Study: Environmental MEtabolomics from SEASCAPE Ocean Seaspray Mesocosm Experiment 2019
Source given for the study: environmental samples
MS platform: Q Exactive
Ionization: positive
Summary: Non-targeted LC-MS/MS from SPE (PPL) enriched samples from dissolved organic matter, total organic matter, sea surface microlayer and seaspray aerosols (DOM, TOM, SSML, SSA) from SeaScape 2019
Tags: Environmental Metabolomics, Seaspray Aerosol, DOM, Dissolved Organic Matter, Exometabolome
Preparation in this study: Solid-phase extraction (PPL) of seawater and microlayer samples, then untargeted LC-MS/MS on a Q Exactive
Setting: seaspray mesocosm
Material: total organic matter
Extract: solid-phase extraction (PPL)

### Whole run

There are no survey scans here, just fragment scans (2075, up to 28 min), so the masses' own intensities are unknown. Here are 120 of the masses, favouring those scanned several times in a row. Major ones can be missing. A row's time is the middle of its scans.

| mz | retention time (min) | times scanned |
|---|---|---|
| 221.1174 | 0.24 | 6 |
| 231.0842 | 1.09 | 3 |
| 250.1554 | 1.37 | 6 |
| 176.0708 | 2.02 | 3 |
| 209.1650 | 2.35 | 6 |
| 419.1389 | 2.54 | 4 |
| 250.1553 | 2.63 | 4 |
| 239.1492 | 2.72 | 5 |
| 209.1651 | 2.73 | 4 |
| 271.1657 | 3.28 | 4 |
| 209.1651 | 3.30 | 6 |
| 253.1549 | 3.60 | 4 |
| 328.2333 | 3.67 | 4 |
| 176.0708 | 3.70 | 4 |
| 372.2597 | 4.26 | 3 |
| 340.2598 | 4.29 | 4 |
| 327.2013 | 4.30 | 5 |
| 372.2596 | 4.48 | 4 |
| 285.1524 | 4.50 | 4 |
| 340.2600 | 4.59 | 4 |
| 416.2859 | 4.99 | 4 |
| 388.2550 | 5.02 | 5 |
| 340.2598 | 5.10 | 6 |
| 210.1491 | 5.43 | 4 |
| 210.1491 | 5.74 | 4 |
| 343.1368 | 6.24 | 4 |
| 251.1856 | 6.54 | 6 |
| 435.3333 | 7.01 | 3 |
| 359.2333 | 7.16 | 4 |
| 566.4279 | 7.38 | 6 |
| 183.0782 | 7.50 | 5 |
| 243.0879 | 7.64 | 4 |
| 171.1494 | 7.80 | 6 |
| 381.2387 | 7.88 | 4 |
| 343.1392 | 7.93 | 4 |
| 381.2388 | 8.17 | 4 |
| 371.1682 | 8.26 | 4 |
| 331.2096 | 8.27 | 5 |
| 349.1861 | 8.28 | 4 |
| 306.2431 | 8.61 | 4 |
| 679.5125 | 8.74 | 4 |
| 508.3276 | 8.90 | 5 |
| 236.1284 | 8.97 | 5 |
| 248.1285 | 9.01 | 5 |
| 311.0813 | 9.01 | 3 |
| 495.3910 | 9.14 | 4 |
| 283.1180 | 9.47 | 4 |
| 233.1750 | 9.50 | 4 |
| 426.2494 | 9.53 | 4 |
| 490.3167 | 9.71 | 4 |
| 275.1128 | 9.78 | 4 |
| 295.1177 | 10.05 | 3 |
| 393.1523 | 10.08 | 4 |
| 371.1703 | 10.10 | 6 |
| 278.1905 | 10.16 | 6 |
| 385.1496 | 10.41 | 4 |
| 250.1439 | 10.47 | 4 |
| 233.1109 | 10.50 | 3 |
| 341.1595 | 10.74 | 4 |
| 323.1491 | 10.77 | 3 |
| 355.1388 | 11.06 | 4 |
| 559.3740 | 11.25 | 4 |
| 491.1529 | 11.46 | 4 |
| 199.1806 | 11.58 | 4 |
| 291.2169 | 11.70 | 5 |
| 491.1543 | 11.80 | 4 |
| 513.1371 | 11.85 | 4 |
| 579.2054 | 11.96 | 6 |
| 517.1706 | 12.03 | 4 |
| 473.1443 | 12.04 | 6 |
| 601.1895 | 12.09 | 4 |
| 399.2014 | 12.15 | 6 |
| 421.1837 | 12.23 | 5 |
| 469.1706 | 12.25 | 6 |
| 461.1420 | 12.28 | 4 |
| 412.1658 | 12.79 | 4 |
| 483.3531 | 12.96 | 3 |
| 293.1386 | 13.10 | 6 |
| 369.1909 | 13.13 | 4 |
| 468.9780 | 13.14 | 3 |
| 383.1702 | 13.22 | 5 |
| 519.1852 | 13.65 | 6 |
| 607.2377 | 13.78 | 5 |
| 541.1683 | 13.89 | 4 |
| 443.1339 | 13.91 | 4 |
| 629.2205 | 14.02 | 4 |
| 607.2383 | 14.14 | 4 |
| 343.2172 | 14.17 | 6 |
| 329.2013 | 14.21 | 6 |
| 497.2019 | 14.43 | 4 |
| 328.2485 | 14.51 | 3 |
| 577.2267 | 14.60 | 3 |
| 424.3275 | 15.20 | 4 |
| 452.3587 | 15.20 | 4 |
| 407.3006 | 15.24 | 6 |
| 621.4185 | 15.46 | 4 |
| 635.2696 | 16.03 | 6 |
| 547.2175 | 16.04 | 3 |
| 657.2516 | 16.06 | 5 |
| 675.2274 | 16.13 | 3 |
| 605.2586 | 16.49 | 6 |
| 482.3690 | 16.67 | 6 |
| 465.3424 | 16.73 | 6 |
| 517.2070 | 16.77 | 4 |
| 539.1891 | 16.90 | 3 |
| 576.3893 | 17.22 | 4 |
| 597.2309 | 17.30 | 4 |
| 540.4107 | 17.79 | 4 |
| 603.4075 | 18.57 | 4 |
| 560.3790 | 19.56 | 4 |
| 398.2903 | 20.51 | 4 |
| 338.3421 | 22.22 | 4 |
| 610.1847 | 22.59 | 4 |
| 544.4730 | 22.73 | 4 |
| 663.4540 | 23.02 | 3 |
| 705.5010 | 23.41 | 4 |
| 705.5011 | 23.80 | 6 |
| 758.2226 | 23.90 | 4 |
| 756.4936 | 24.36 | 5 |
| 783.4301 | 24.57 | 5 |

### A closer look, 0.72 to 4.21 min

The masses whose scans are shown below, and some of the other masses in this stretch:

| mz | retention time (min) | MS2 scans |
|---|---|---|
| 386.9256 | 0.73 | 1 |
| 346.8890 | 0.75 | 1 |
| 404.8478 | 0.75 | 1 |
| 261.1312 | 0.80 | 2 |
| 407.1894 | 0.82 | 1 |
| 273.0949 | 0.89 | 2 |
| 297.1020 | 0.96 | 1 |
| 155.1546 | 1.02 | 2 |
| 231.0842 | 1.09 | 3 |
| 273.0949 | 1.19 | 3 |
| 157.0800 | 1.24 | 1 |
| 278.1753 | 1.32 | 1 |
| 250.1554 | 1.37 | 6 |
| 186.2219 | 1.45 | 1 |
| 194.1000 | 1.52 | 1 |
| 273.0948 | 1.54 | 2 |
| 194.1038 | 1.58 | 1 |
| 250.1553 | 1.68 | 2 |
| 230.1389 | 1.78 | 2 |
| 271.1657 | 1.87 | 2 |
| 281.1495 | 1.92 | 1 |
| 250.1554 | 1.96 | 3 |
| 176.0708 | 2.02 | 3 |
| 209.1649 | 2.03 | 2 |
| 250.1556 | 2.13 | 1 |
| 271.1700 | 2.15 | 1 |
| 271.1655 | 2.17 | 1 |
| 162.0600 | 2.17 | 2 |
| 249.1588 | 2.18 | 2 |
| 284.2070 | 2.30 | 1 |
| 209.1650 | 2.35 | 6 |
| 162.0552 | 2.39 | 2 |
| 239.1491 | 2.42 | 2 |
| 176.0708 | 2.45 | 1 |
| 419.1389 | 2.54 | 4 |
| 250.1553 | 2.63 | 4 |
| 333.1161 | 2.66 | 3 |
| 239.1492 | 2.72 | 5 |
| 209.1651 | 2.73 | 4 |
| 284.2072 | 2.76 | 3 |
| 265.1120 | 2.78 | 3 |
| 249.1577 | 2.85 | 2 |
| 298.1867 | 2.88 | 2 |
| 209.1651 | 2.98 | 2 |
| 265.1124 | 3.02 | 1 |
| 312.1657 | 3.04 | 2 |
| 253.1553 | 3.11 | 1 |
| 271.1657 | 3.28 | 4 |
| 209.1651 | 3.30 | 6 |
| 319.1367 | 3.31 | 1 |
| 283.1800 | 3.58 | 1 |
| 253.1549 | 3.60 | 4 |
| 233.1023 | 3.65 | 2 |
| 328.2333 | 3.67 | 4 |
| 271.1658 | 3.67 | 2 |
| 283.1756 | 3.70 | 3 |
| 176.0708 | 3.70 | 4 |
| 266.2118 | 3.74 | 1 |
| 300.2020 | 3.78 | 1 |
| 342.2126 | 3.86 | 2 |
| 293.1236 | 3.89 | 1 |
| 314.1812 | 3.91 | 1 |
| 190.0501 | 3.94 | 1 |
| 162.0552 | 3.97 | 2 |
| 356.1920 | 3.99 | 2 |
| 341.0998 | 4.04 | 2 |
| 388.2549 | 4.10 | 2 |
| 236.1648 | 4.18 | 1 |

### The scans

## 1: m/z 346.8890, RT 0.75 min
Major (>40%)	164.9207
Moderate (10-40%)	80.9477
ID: Reads as inorganic or metal-containing ion.

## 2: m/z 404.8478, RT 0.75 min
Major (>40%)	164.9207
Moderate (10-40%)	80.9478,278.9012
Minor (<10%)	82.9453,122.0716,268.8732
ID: Reads as inorganic or metal-containing ion.

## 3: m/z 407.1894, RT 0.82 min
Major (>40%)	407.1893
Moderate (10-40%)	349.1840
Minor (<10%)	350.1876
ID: Ion formula probably C16H32NaO10+.
Fragment ions:
407.1893 precursor
349.1840 C14H30NaO8+ (C2H2O2 lost)

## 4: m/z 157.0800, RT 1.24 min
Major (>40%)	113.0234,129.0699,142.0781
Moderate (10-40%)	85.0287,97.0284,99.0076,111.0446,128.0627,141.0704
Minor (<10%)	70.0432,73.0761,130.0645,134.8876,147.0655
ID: Low-mass fragments fit 73.0761 C3H9N2+.

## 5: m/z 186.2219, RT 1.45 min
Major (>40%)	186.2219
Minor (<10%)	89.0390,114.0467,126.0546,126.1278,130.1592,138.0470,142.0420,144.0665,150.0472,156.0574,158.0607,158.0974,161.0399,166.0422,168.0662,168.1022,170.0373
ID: The ion is C12H28N+.

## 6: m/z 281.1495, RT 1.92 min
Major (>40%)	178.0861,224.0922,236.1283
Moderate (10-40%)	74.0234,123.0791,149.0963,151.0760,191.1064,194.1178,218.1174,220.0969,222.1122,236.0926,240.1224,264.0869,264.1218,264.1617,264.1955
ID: Mass differences fit NH3 to 264.1218, CH3NO to 236.1283, C2H7N to 236.0926. Tentative formulas, best first: C14H21N2O4+ 0.83. Top candidate: [M+H]+ of C14H20N2O4. Under C14H21N2O4+: assigned ions: 240.1224 C12H18NO4+, 236.1283 C13H18NO3+, 236.0926 C12H14NO4+, 224.0922 C11H14NO4+, 222.1122 C12H16NO3+, 220.0969 C12H14NO3+, 218.1174 C13H16NO2+, 194.1178 C11H16NO2+, 191.1064 C12H15O2+, 178.0861 C10H12NO2+, 151.0760 C9H11O2+, 149.0963 C10H13O+, 74.0234 C2H4NO2+.

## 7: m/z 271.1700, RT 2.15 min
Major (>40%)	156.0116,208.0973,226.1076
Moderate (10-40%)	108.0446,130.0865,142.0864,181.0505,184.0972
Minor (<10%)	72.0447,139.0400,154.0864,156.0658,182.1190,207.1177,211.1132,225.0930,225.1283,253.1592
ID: No confident match or formula.

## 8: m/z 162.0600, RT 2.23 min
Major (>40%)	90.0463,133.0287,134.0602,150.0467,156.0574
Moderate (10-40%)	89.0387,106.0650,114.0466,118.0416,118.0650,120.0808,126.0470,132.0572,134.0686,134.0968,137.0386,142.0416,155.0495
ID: Not annotated.

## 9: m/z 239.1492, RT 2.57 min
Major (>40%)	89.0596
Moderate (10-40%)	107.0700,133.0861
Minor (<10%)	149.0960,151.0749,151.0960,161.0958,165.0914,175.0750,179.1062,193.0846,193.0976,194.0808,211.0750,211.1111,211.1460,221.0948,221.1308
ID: Tentatively pentaethylene glycol, OCCOCCOCCOCCOCCO or a related isomer (C10H22O6, [M+H]+). Likely class: Organooxygen compounds.
Ranked candidates for C10H22O6 [M+H]+:
pentaethylene glycol, OCCOCCOCCOCCOCCO 43%
none of these 57%
Fragment ions:
151.0749 C9H11O2+
133.0861 C6H13O3+ (C4H10O3 lost)
107.0700 C4H11O3+ (C6H12O3 lost)
89.0596 C4H9O2+ (C6H14O4 lost)

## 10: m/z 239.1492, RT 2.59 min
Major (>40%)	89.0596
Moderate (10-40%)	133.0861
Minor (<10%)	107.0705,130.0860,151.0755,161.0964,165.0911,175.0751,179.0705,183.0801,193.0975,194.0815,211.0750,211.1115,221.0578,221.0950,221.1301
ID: [M+H]+ of C10H22O6; probably pentaethylene glycol, OCCOCCOCCOCCOCCO or a near isomer. Likely class: Organooxygen compounds.
Ranked candidates for C10H22O6 [M+H]+:
pentaethylene glycol, OCCOCCOCCOCCOCCO 43%
none of these 57%
Fragment ions:
133.0861 C6H13O3+ (C4H10O3 lost)
107.0705 C4H11O3+ (C6H12O3 lost)
89.0596 C4H9O2+ (C6H14O4 lost)

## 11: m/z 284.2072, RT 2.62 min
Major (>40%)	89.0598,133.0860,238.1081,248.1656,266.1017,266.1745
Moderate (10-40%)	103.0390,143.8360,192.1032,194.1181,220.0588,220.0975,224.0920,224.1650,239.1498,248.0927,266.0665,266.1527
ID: The ion is C12H30NO6+. A better scan would help confirm this.

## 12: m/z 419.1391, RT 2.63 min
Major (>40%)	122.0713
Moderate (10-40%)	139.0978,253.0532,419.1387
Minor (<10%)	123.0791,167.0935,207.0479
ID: Ion formula probably C19H23N4O5S+.
Ranked candidates for C19H22N4O5S [M+H]+:
CC(=C(CCOC(=O)c1ccccc1)S(=O)O)N(C=O)Cc1cnc(C)nc1N 10%
none of these 90%
Fragment ions:
419.1387 precursor
253.0532 C12H13O4S+ (C7H10N4O lost)
207.0479 C11H11O2S+
139.0978 C6H11N4+
122.0713 C6H8N3+

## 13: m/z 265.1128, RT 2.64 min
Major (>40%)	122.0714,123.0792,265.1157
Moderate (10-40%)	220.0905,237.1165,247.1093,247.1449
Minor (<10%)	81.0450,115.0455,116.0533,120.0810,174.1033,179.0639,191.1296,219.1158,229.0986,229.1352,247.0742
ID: Mass differences fit CH3NO to 220.0905. Low-mass fragments fit 122.0714 C6H8N3+, 120.0810 C8H10N+, 81.0450 C4H5N2+. Tentative formulas, best first: C12H17N4OS+ 0.12.

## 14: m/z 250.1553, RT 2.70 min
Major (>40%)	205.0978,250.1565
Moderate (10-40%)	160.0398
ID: Ion formula probably C13H20N3O2+.
Fragment ions:
250.1565 precursor
205.0978 C11H13N2O2+ (C2H7N lost)

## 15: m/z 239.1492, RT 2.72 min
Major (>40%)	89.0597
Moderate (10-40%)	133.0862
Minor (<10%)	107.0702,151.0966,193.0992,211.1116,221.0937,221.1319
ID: Likely pentaethylene glycol, OCCOCCOCCOCCOCCO (C10H22O6, [M+H]+). Likely class: Organooxygen compounds.
Ranked candidates for C10H22O6 [M+H]+:
pentaethylene glycol, OCCOCCOCCOCCOCCO 86%
none of these 14%
Fragment ions:
133.0862 C6H13O3+ (*CCOCCOCCO)
107.0702 C4H11O3+ (*OCCOCCO)
89.0597 C4H9O2+ (*CCOCCO)

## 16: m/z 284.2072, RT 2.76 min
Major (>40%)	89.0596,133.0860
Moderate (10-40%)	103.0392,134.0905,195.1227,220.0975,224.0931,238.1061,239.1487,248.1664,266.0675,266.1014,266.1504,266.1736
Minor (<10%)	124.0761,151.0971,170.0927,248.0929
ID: C12H30NO6+; most likely C12H26O6 as [M+NH4]+. No structure assigned. Likely class: Organooxygen compounds.
Ranked candidates for C12H26O6 [M+NH4]+:
3,6,9,12,15-Pentaoxaheptadecan-1-ol, CCOCCOCCOCCOCCOCCO 41%
none of these 59%
Fragment ions:
239.1487 C10H23O6+ (C2H7N lost)
195.1227 C8H19O5+ (C4H11NO lost)
151.0971 C6H15O4+ (C6H15NO2 lost)
133.0860 C6H13O3+
103.0392 C4H7O3+
89.0596 C4H9O2+

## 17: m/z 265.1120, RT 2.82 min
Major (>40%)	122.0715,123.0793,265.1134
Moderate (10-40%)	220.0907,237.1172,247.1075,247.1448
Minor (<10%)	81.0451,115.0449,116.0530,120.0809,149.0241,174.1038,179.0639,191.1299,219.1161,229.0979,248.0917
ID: Mass differences fit CO to 237.1172, CH3NO to 220.0907. Tentative formulas, best first: C12H17N4OS+ 0.69. Under C12H17N4OS+: fragment formulas: 237.1172 C11H17N4S+, 220.0907 C11H14N3S+, 191.1299 C10H15N4+, 179.0639 C9H11N2S+, 122.0715 C6H8N3+, 120.0809 C8H10N+, 116.0530 C5H10NS+, 81.0451 C4H5N2+.

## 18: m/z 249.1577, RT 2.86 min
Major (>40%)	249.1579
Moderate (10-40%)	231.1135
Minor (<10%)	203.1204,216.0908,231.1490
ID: The ion is C12H22N2NaO2+. Another ion of the same compound would help confirm this.

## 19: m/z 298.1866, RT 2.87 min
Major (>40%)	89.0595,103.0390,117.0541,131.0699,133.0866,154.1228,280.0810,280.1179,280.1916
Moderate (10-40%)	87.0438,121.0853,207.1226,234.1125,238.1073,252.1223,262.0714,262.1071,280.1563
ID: The ion is C12H28NO7+. A better scan would help confirm this.

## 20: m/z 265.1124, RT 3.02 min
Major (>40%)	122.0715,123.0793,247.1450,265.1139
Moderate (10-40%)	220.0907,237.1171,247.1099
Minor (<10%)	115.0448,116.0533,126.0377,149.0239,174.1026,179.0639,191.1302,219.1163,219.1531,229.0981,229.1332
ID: Mass differences fit CO to 237.1171, CH3NO to 220.0907. Low-mass fragments fit 174.1026 C10H12N3+, 122.0715 C6H8N3+.

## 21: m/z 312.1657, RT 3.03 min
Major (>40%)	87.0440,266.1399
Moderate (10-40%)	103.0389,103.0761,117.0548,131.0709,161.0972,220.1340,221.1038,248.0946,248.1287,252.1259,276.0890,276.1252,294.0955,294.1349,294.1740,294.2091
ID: Ion formula probably C12H26NO8+. This spectrum alone may not be enough to confirm it.

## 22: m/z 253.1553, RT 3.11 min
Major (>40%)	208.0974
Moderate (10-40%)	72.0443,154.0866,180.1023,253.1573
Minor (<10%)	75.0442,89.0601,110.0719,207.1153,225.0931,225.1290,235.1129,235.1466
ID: C13H21N2O3+; most likely C13H20N2O3 as [M+H]+. No structure assigned.
Ranked candidates for C13H20N2O3 [M+H]+:
COc1ccc(OC(=O)N(C)C)c(CN(C)C)c1 6%
COc1ccc(CN(C)C)c(OC(=O)N(C)C)c1 4%
none of these 90%
Fragment ions:
253.1573 precursor
208.0974 C11H14NO3+ (C2H7N lost)
180.1023 C10H14NO2+ (C3H7NO lost)
154.0866 C8H12NO2+ (C5H9NO lost)
72.0443 C3H6NO+ (C10H15NO2 lost)

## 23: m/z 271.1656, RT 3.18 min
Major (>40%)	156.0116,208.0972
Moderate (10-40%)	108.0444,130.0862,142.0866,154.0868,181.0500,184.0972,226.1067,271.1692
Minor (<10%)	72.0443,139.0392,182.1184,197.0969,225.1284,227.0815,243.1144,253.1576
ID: The ion is C13H23N2O4+. A better scan would help confirm this.
Ranked candidates for C13H22N2O4 [M+H]+:
2,4-diacetyl-N,N'-diethylpentanediamide, CCNC(=O)C(CC(C(C)=O)C(=O)NCC)C(C)=O 5%
CN(C)C(=O)CC(=O)CCCC(=O)CC(=O)N(C)C (in silico) 5%
none of these 90%
Fragment ions:
226.1067 C11H16NO4+ (C2H7N lost)
208.0972 C11H14NO3+
184.0972 C9H14NO3+ (C4H9NO lost)
182.1184 C10H16NO2+ (C3H7NO2 lost)
154.0868 C8H12NO2+ (C5H11NO2 lost)
142.0866 C7H12NO2+ (C6H11NO2 lost)
139.0392 C7H7O3+ (C6H16N2O lost)
130.0862 C6H12NO2+ (C7H11NO2 lost)
108.0444 C6H6NO+ (C7H17NO3 lost)
72.0443 C3H6NO+ (C10H17NO3 lost)

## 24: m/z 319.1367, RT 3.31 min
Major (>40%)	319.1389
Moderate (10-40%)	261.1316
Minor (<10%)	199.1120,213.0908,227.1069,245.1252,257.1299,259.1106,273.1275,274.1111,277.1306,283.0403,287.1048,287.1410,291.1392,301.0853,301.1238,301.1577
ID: Probably not a sample metabolite as such: calcium adduct ion, CaC12H27N2O3S+.

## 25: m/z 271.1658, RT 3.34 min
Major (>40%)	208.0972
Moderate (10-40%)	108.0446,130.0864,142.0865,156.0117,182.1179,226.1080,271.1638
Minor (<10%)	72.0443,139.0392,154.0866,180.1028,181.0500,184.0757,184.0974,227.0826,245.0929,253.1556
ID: Ion formula probably C13H23N2O4+. A better scan would help confirm this.
Fragment ions:
271.1638 precursor
253.1556 C13H21N2O3+ (H2O lost)
226.1080 C11H16NO4+ (C2H7N lost)
208.0972 C11H14NO3+
184.0974 C9H14NO3+ (C4H9NO lost)
182.1179 C10H16NO2+ (C3H7NO2 lost)
180.1028 C10H14NO2+ (C3H9NO2 lost)
154.0866 C8H12NO2+ (C5H11NO2 lost)
142.0865 C7H12NO2+ (C6H11NO2 lost)
139.0392 C7H7O3+ (C6H16N2O lost)
130.0864 C6H12NO2+ (C7H11NO2 lost)
108.0446 C6H6NO+ (C7H17NO3 lost)
72.0443 C3H6NO+ (C10H17NO3 lost)

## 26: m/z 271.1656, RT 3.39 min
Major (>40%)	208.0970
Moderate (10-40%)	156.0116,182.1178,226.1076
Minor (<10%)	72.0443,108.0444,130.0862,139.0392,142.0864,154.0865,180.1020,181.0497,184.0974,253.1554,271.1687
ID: Ion formula probably C13H23N2O4+. A better scan would help confirm this.
Fragment ions:
253.1554 C13H21N2O3+ (H2O lost)
226.1076 C11H16NO4+ (C2H7N lost)
208.0970 C11H14NO3+
184.0974 C9H14NO3+ (C4H9NO lost)
182.1178 C10H16NO2+ (C3H7NO2 lost)
154.0865 C8H12NO2+ (C5H11NO2 lost)
142.0864 C7H12NO2+ (C6H11NO2 lost)
130.0862 C6H12NO2+ (C7H11NO2 lost)
108.0444 C6H6NO+ (C7H17NO3 lost)
72.0443 C3H6NO+ (C10H17NO3 lost)

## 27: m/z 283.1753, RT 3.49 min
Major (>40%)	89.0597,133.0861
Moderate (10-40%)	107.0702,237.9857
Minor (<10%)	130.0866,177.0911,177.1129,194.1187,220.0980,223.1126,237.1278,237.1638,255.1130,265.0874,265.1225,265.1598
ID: [M+H]+ of C12H26O7; probably Hexaethylene glycol, OCCOCCOCCOCCOCCOCCO or a near isomer. Likely class: Organooxygen compounds. A better scan would help confirm this.
Ranked candidates for C12H26O7 [M+H]+:
Hexaethylene glycol, OCCOCCOCCOCCOCCOCCO 35%
COC(COCCOCCOCCOCCO)OC 3%
none of these 62%
Fragment ions:
177.1129 C8H17O4+ (C4H10O3 lost)
133.0861 C6H13O3+ (C6H14O4 lost)
107.0702 C4H11O3+ (C8H16O4 lost)
89.0597 C4H9O2+ (C8H18O5 lost)

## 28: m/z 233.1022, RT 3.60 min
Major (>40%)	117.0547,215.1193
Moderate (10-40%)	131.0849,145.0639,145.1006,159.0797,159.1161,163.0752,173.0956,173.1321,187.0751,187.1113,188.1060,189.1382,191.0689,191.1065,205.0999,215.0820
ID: Possibly a dimer of the ion at 117.0547. Low-mass fragments fit 117.0547 C5H9O3+.

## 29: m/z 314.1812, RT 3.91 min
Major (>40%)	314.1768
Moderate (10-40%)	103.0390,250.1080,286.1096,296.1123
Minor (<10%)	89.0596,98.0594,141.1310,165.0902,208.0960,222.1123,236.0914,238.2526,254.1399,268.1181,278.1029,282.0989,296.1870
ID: Low-mass fragments fit 103.0390 C4H7O3+, 89.0596 C4H9O2+.

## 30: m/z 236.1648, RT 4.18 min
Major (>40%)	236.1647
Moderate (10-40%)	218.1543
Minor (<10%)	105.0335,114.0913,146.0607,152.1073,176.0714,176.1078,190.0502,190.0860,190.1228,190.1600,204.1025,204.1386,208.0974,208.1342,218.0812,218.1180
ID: C14H22NO2+; most likely C14H21NO2 as [M+H]+. No structure assigned.
Fragment ions:
236.1647 precursor
218.1543 C14H20NO+ (H2O lost)
208.1342 C12H18NO2+ (C2H4 lost)
204.1386 C13H18NO+ (CH4O lost)
190.1600 C13H20N+ (CH2O2 lost)
190.1228 C12H16NO+ (C2H6O lost)
176.1078 C11H14NO+ (C3H8O lost)
152.1073 C9H14NO+ (C5H8O lost)
114.0913 C6H12NO+ (C8H10O lost)
105.0335 C7H5O+ (C7H17NO lost)

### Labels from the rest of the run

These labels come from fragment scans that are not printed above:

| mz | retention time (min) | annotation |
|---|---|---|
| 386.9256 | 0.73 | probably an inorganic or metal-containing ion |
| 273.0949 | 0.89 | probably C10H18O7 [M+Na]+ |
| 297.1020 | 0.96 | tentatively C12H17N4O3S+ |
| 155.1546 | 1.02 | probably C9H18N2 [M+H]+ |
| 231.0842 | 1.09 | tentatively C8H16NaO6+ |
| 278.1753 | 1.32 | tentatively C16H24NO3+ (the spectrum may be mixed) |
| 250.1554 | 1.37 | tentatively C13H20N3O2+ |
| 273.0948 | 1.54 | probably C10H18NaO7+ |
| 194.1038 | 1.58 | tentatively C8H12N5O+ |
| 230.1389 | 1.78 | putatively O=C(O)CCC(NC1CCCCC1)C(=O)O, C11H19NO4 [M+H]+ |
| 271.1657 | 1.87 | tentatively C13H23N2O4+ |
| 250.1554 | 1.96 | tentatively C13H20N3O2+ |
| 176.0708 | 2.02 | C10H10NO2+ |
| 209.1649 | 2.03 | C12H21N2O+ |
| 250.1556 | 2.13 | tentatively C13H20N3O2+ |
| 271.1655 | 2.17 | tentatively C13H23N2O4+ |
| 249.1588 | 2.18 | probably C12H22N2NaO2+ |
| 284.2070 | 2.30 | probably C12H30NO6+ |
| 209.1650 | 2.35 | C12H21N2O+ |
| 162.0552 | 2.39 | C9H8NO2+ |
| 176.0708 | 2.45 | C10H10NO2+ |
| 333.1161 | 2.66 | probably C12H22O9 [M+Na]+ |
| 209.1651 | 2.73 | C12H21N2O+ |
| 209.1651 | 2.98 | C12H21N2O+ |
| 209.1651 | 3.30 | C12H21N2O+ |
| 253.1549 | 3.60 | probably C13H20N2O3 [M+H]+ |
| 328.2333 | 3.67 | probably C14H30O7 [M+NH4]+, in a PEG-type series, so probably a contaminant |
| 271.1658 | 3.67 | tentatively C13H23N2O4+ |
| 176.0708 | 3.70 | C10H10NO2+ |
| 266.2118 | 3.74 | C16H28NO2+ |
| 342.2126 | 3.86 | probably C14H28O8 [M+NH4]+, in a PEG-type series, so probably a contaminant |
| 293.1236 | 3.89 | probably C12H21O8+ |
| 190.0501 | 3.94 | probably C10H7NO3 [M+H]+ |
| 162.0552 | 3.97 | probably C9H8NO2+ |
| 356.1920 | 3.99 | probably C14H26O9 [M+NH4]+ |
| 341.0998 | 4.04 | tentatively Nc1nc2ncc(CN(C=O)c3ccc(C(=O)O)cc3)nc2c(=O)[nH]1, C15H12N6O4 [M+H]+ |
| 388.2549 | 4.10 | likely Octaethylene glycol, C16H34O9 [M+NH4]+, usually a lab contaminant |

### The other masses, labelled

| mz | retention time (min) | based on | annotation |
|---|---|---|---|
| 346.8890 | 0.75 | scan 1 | probably an inorganic or metal-containing ion |
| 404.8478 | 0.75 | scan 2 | probably an inorganic or metal-containing ion |
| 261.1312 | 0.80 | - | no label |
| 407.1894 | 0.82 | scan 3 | tentatively C16H32NaO10+ |
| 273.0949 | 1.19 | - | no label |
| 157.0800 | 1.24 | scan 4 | no label |
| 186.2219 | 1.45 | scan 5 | probably C12H28N+ |
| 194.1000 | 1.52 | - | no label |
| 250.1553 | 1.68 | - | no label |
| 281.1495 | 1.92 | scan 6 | no label |
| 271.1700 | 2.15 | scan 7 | no label |
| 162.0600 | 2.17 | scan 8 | no label |
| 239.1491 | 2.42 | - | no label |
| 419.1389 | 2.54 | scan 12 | tentatively C19H23N4O5S+ |
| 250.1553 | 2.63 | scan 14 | tentatively C13H20N3O2+ |
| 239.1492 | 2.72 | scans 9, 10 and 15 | likely pentaethylene glycol or an isomer, C10H22O6 [M+H]+, usually a lab contaminant |
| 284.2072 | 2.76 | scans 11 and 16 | probably C12H26O6 [M+NH4]+, in a PEG-type series, so probably a contaminant |
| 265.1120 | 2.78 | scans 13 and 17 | no label |
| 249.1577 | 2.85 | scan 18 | probably C12H22N2NaO2+ |
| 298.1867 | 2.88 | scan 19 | probably C12H28NO7+ |
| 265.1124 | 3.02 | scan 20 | no label |
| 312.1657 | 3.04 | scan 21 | tentatively C12H26NO8+ |
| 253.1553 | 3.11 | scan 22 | probably C13H20N2O3 [M+H]+ |
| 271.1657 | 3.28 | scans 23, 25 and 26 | probably C13H23N2O4+ |
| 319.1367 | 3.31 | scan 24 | probably a calcium adduct ion |
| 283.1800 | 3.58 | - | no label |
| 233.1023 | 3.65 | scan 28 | no label |
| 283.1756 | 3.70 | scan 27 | likely Hexaethylene glycol or an isomer, C12H26O7 [M+H]+, usually a lab contaminant |
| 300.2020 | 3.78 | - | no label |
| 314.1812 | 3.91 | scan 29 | no label |
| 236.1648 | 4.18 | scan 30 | probably C14H21NO2 [M+H]+ |